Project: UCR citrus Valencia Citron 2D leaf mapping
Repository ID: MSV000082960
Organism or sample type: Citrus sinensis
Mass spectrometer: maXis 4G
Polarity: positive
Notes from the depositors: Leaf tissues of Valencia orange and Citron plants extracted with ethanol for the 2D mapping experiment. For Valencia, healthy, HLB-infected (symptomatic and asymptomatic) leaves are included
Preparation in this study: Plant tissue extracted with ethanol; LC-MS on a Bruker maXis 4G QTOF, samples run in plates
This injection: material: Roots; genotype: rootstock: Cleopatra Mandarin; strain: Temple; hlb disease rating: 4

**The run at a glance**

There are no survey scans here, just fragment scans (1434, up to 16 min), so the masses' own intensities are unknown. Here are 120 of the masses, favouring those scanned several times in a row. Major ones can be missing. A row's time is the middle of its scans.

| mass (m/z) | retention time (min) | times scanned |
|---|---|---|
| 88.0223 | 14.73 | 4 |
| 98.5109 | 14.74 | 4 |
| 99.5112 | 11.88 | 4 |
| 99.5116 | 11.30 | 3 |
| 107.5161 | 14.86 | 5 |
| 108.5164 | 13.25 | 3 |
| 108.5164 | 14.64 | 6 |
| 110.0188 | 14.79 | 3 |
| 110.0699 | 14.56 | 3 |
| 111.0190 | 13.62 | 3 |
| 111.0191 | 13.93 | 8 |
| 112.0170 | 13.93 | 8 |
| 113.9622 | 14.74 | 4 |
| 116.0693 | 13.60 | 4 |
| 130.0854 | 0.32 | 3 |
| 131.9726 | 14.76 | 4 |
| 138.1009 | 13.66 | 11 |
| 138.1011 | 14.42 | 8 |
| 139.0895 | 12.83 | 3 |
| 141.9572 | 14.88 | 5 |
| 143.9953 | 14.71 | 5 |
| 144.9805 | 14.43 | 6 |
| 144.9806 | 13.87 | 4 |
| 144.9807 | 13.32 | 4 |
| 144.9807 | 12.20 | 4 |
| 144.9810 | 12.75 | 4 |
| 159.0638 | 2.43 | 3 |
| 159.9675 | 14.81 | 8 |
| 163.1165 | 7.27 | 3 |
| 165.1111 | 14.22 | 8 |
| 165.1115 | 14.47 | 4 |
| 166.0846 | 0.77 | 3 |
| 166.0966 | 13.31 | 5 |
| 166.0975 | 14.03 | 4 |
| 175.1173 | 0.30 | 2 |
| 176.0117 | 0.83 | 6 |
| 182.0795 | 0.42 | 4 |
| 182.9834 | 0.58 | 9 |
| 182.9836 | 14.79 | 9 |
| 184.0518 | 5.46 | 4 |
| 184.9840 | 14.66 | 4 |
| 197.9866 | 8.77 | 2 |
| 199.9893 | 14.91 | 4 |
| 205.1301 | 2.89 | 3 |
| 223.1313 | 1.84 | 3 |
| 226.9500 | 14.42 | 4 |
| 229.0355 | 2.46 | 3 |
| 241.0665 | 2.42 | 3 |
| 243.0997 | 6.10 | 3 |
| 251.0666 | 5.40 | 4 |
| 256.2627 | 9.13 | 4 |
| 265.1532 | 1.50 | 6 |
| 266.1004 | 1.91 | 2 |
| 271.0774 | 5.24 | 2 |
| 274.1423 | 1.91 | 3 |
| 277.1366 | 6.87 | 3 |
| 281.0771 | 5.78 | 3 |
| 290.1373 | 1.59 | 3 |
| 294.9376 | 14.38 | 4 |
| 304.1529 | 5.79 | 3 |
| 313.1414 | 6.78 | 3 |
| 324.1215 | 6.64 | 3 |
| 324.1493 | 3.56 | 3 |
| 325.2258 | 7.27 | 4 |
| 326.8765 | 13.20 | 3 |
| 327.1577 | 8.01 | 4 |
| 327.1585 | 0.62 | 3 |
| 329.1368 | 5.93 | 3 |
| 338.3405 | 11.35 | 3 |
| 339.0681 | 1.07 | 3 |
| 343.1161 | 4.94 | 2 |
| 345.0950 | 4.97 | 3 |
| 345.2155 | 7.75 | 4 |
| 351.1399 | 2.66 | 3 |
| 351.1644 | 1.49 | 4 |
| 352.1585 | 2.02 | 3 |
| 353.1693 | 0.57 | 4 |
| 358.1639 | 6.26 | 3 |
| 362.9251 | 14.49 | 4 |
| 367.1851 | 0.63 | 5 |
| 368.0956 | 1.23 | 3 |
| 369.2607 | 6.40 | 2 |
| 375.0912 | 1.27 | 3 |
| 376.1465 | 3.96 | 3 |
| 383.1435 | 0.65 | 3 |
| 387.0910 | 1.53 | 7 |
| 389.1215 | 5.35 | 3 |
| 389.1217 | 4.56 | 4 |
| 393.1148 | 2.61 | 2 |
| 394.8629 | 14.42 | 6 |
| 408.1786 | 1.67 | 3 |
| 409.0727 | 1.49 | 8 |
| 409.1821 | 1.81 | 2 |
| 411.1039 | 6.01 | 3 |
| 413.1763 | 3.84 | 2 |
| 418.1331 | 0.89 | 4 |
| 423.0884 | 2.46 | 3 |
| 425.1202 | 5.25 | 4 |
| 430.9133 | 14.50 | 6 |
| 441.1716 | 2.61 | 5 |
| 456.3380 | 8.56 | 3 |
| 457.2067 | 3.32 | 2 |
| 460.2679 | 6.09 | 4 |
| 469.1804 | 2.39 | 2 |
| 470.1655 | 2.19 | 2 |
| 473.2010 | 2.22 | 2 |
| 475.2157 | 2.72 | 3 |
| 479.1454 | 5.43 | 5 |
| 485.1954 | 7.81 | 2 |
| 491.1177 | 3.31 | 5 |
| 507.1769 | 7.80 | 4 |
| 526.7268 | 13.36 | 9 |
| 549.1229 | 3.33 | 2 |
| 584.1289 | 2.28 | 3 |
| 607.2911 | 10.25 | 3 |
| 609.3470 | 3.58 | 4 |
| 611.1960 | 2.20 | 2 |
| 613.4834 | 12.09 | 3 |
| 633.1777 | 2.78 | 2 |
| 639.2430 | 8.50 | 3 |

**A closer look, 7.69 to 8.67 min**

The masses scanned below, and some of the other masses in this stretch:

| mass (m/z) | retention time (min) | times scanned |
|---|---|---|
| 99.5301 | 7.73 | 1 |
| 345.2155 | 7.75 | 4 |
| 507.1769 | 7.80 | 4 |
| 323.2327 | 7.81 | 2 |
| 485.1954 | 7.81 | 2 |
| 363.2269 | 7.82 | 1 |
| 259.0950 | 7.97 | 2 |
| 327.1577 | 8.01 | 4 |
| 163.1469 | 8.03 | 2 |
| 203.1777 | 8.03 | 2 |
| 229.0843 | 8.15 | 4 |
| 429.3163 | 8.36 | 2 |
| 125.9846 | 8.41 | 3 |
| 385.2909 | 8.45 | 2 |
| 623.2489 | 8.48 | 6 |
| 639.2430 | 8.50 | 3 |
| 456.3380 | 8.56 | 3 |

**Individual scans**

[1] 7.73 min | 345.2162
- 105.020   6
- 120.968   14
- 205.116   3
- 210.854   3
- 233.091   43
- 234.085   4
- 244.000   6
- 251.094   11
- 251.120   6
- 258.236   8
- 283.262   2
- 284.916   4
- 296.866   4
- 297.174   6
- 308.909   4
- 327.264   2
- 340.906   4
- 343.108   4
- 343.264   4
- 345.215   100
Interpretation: [M+Na]+ of C16H35O4P; a weak lead is Bis(2-ethylhexyl) phosphate, CCCCC(CC)COP(=O)(O)OCC(CC)CCCC or something close to it.

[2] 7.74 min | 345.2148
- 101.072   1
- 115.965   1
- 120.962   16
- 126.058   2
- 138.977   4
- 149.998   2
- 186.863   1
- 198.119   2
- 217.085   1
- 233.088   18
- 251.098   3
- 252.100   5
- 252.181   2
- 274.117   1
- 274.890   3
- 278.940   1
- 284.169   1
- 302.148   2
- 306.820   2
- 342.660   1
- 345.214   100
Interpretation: Ion formula C16H35NaO4P+; adduct and structure open. A better scan would help confirm this.

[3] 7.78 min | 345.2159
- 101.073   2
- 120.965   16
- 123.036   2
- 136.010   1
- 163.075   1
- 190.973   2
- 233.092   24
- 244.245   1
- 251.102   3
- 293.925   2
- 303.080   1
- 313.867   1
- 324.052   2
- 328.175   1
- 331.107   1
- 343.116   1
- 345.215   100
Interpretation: Likely Bis(2-ethylhexyl) phosphate, CCCCC(CC)COP(=O)(O)OCC(CC)CCCC (C16H35O4P, [M+Na]+). Class: Organic phosphoric acids and derivatives.
Chance of each structure for C16H35O4P [M+Na]+:
0.86 Bis(2-ethylhexyl) phosphate, CCCCC(CC)COP(=O)(O)OCC(CC)CCCC
0.14 something else
Peaks:
233.092 C8H19NaO4P+ (loss of C8H16)
345.215 precursor

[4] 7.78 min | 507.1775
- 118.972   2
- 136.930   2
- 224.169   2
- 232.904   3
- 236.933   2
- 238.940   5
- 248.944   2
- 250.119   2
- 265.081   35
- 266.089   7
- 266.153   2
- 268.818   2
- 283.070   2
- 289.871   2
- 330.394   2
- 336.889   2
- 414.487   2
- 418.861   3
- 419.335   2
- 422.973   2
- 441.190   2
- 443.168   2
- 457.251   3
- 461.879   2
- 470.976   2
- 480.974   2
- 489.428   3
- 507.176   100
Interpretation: Tentative composition C30H28NaO6+. A better scan would help confirm this.
Peaks:
265.081 C15H14NaO3+
507.176 precursor

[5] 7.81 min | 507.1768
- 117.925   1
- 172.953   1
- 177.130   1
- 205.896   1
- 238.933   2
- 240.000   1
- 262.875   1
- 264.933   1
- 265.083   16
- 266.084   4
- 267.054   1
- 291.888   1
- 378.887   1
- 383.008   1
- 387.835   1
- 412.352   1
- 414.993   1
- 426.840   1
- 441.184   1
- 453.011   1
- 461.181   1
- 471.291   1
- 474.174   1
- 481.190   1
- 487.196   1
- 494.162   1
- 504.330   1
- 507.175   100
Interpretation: Tentative composition C30H28NaO6+. A better scan would help confirm this.
Peaks:
265.083 C15H14NaO3+
507.175 precursor

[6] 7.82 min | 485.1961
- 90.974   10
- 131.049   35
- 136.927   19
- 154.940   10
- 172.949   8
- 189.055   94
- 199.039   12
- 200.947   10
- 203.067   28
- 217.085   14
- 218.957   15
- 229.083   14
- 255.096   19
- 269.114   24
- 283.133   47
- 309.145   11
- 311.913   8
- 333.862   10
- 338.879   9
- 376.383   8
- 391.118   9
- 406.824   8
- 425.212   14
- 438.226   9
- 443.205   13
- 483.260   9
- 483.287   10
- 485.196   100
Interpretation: Tentative composition C30H29O6+.
Peaks:
131.049 C9H7O+
189.055 C11H9O3+
199.039 C12H7O3+
217.085 C13H13O3+
283.133 C18H19O3+
309.145 C20H21O3+ (loss of C10H8O3)
391.118 C23H19O6+ (loss of C7H10)
485.196 precursor

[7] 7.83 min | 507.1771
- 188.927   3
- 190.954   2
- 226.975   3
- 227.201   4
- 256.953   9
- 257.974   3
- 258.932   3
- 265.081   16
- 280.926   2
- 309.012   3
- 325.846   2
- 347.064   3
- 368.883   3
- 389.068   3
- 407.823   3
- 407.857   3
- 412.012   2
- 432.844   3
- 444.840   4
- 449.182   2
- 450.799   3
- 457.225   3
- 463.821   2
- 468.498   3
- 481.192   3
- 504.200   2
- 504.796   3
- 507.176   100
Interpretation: Tentative composition C30H28NaO6+. A better scan would help confirm this.

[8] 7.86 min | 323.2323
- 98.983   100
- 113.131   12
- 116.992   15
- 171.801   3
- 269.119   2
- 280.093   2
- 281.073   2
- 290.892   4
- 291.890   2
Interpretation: Elutes with scan 3, and the two masses fit one molecule, C16H35O4P, as [M+Na]+ there and [M+H]+ here. Tentatively Bis(2-ethylhexyl) phosphate, CCCCC(CC)COP(=O)(O)OCC(CC)CCCC (C16H35O4P, [M+H]+). Class: Organic phosphoric acids and derivatives. A better scan would help confirm this.
Chance of each structure for C16H35O4P [M+H]+:
0.53 Bis(2-ethylhexyl) phosphate, CCCCC(CC)COP(=O)(O)OCC(CC)CCCC
0.47 something else
Peaks:
98.983 H4O4P+
113.131 C8H17+

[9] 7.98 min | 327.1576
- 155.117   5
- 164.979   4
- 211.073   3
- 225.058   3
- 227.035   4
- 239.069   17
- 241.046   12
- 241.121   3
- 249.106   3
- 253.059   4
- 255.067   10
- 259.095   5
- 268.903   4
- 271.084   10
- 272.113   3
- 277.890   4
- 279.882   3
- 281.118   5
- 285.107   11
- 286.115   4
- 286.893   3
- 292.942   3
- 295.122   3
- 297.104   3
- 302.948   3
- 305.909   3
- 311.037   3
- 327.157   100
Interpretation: Ion formula C20H23O4+; adduct and structure open. A better scan would help confirm this.

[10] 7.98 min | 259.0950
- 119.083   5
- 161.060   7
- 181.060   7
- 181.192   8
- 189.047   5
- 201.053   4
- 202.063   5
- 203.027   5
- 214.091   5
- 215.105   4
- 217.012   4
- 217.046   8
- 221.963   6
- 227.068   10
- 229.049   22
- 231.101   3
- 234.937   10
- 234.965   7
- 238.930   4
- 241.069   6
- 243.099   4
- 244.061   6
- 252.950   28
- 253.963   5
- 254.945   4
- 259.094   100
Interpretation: Ion formula C15H15O4+; adduct and structure open. A better scan would help confirm this.

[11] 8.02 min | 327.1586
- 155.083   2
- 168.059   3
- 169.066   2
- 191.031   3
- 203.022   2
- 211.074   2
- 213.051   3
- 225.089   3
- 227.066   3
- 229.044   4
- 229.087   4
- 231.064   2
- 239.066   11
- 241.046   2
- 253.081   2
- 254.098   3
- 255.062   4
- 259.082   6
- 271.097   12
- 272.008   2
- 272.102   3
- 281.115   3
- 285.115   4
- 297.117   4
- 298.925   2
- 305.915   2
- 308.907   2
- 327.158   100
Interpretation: Ion C20H23O4+, likely [M+H]+ of C20H22O4; structure open.

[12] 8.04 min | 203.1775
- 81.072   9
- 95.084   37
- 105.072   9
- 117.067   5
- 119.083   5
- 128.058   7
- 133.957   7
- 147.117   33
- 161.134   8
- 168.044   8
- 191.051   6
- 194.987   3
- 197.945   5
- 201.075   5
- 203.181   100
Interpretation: Ion C15H23+, likely [M+H-H2O]+ of C15H24O; structure open. A better scan would help confirm this.
Peaks:
95.084 C7H11+ (loss of C8H12)
147.117 C11H15+ (loss of C4H8)
161.134 C12H17+ (loss of C3H6)
203.181 precursor

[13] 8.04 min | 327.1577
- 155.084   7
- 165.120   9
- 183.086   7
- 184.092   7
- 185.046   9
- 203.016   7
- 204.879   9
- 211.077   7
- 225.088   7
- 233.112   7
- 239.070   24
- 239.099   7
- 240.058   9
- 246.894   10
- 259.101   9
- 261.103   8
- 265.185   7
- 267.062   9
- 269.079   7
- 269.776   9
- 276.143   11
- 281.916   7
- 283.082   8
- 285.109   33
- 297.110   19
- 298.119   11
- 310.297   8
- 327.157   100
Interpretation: Ion formula C20H23O4+; adduct and structure open. A better scan would help confirm this.

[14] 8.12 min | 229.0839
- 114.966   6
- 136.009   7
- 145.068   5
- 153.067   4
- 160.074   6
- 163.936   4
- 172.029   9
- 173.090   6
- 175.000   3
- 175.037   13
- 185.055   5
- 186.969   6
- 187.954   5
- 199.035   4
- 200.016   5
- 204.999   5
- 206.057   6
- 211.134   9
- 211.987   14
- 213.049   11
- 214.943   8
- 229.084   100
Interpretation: Ion formula C14H13O3+; adduct and structure open. A better scan would help confirm this.

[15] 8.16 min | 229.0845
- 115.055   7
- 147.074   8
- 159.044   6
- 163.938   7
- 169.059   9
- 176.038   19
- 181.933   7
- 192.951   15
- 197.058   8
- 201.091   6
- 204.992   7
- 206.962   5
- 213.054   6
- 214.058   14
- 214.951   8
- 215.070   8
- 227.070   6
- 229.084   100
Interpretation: Ion formula C14H13O3+; adduct and structure open. A better scan would help confirm this.

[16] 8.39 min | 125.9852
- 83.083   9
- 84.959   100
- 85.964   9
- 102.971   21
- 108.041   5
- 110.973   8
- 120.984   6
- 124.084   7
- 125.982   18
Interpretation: Likely calcium adduct ion: CaC3H4NO2+.

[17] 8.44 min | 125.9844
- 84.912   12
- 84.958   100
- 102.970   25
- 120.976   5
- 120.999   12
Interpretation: Likely calcium adduct ion: CaC3H4NO2+.

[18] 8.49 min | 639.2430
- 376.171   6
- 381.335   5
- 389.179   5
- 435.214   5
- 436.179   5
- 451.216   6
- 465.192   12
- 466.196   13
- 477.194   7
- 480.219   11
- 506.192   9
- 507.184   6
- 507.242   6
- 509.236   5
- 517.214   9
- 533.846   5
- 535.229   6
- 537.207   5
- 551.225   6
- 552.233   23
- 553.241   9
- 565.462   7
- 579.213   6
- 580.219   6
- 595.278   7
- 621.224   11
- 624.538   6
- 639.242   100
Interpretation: Ion formula C35H35N4O8+; adduct and structure open. A better scan would help confirm this.

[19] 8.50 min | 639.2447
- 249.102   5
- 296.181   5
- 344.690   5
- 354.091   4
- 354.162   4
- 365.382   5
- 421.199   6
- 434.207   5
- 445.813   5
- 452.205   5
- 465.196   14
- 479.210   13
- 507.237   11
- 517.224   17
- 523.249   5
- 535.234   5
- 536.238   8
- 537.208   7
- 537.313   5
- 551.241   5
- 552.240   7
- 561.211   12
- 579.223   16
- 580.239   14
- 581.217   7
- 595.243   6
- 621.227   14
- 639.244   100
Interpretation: Tentative composition C35H35N4O8+.
Peaks:
249.102 C16H13N2O+
354.162 C23H20N3O+
552.240 C34H34NO6+ (loss of CHN3O2)
561.211 C33H29N4O5+ (loss of C2H6O3)
579.223 C33H31N4O6+ (loss of C2H4O2)
580.239 C34H34N3O6+ (loss of CHNO2)
639.244 precursor

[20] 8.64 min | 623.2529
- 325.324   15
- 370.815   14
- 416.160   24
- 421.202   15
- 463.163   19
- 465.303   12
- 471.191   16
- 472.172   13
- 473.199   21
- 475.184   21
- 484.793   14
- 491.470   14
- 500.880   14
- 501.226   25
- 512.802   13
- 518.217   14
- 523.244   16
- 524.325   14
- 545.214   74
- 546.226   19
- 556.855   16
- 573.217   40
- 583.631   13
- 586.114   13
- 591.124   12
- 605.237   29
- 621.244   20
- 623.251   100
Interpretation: Tentative composition C35H35N4O7+. A better scan would help confirm this.
Peaks:
472.172 C28H26NO6+ (loss of C7H9N3O)
518.217 C30H32NO7+ (loss of C5H3N3)
573.217 C34H29N4O5+
605.237 C35H33N4O6+ (loss of H2O)
623.251 precursor

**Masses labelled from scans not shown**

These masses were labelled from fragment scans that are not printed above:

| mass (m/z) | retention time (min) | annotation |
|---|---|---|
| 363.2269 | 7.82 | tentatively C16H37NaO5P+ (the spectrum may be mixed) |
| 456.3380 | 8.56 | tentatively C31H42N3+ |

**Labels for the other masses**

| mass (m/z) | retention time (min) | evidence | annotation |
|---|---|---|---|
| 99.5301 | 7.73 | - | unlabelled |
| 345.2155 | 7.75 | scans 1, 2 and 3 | likely Bis(2-ethylhexyl) phosphate, C16H35O4P [M+Na]+, usually a lab contaminant |
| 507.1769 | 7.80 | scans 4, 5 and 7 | tentatively C30H28NaO6+ |
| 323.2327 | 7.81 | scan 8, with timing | probably [M+H]+ of the molecule that gives 345.2155 (likely Bis(2-ethylhexyl) phosphate), usually a lab contaminant |
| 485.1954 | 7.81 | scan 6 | tentatively C30H29O6+ |
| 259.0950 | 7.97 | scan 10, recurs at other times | probably C15H15O4+ (perhaps background, or a peak's tail) |
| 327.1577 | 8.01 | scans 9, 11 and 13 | probably C20H22O4 [M+H]+ |
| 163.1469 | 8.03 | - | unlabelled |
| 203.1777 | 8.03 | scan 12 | probably C15H24O [M+H-H2O]+ |
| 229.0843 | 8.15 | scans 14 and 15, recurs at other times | probably C14H13O3+ (perhaps background, or a peak's tail) |
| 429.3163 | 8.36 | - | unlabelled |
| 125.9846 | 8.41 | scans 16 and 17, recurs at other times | probably a calcium adduct ion (perhaps background, or a peak's tail) |
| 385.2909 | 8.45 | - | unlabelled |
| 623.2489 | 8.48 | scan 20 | tentatively C35H35N4O7+ |
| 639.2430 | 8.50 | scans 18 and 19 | probably C35H35N4O8+ |

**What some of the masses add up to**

- At 7.75 min, 2 masses probably come from one molecule, likely Bis(2-ethylhexyl) phosphate (C16H35O4P), usually a lab contaminant: 345.2155 [M+Na]+ and 323.2327 [M+H]+.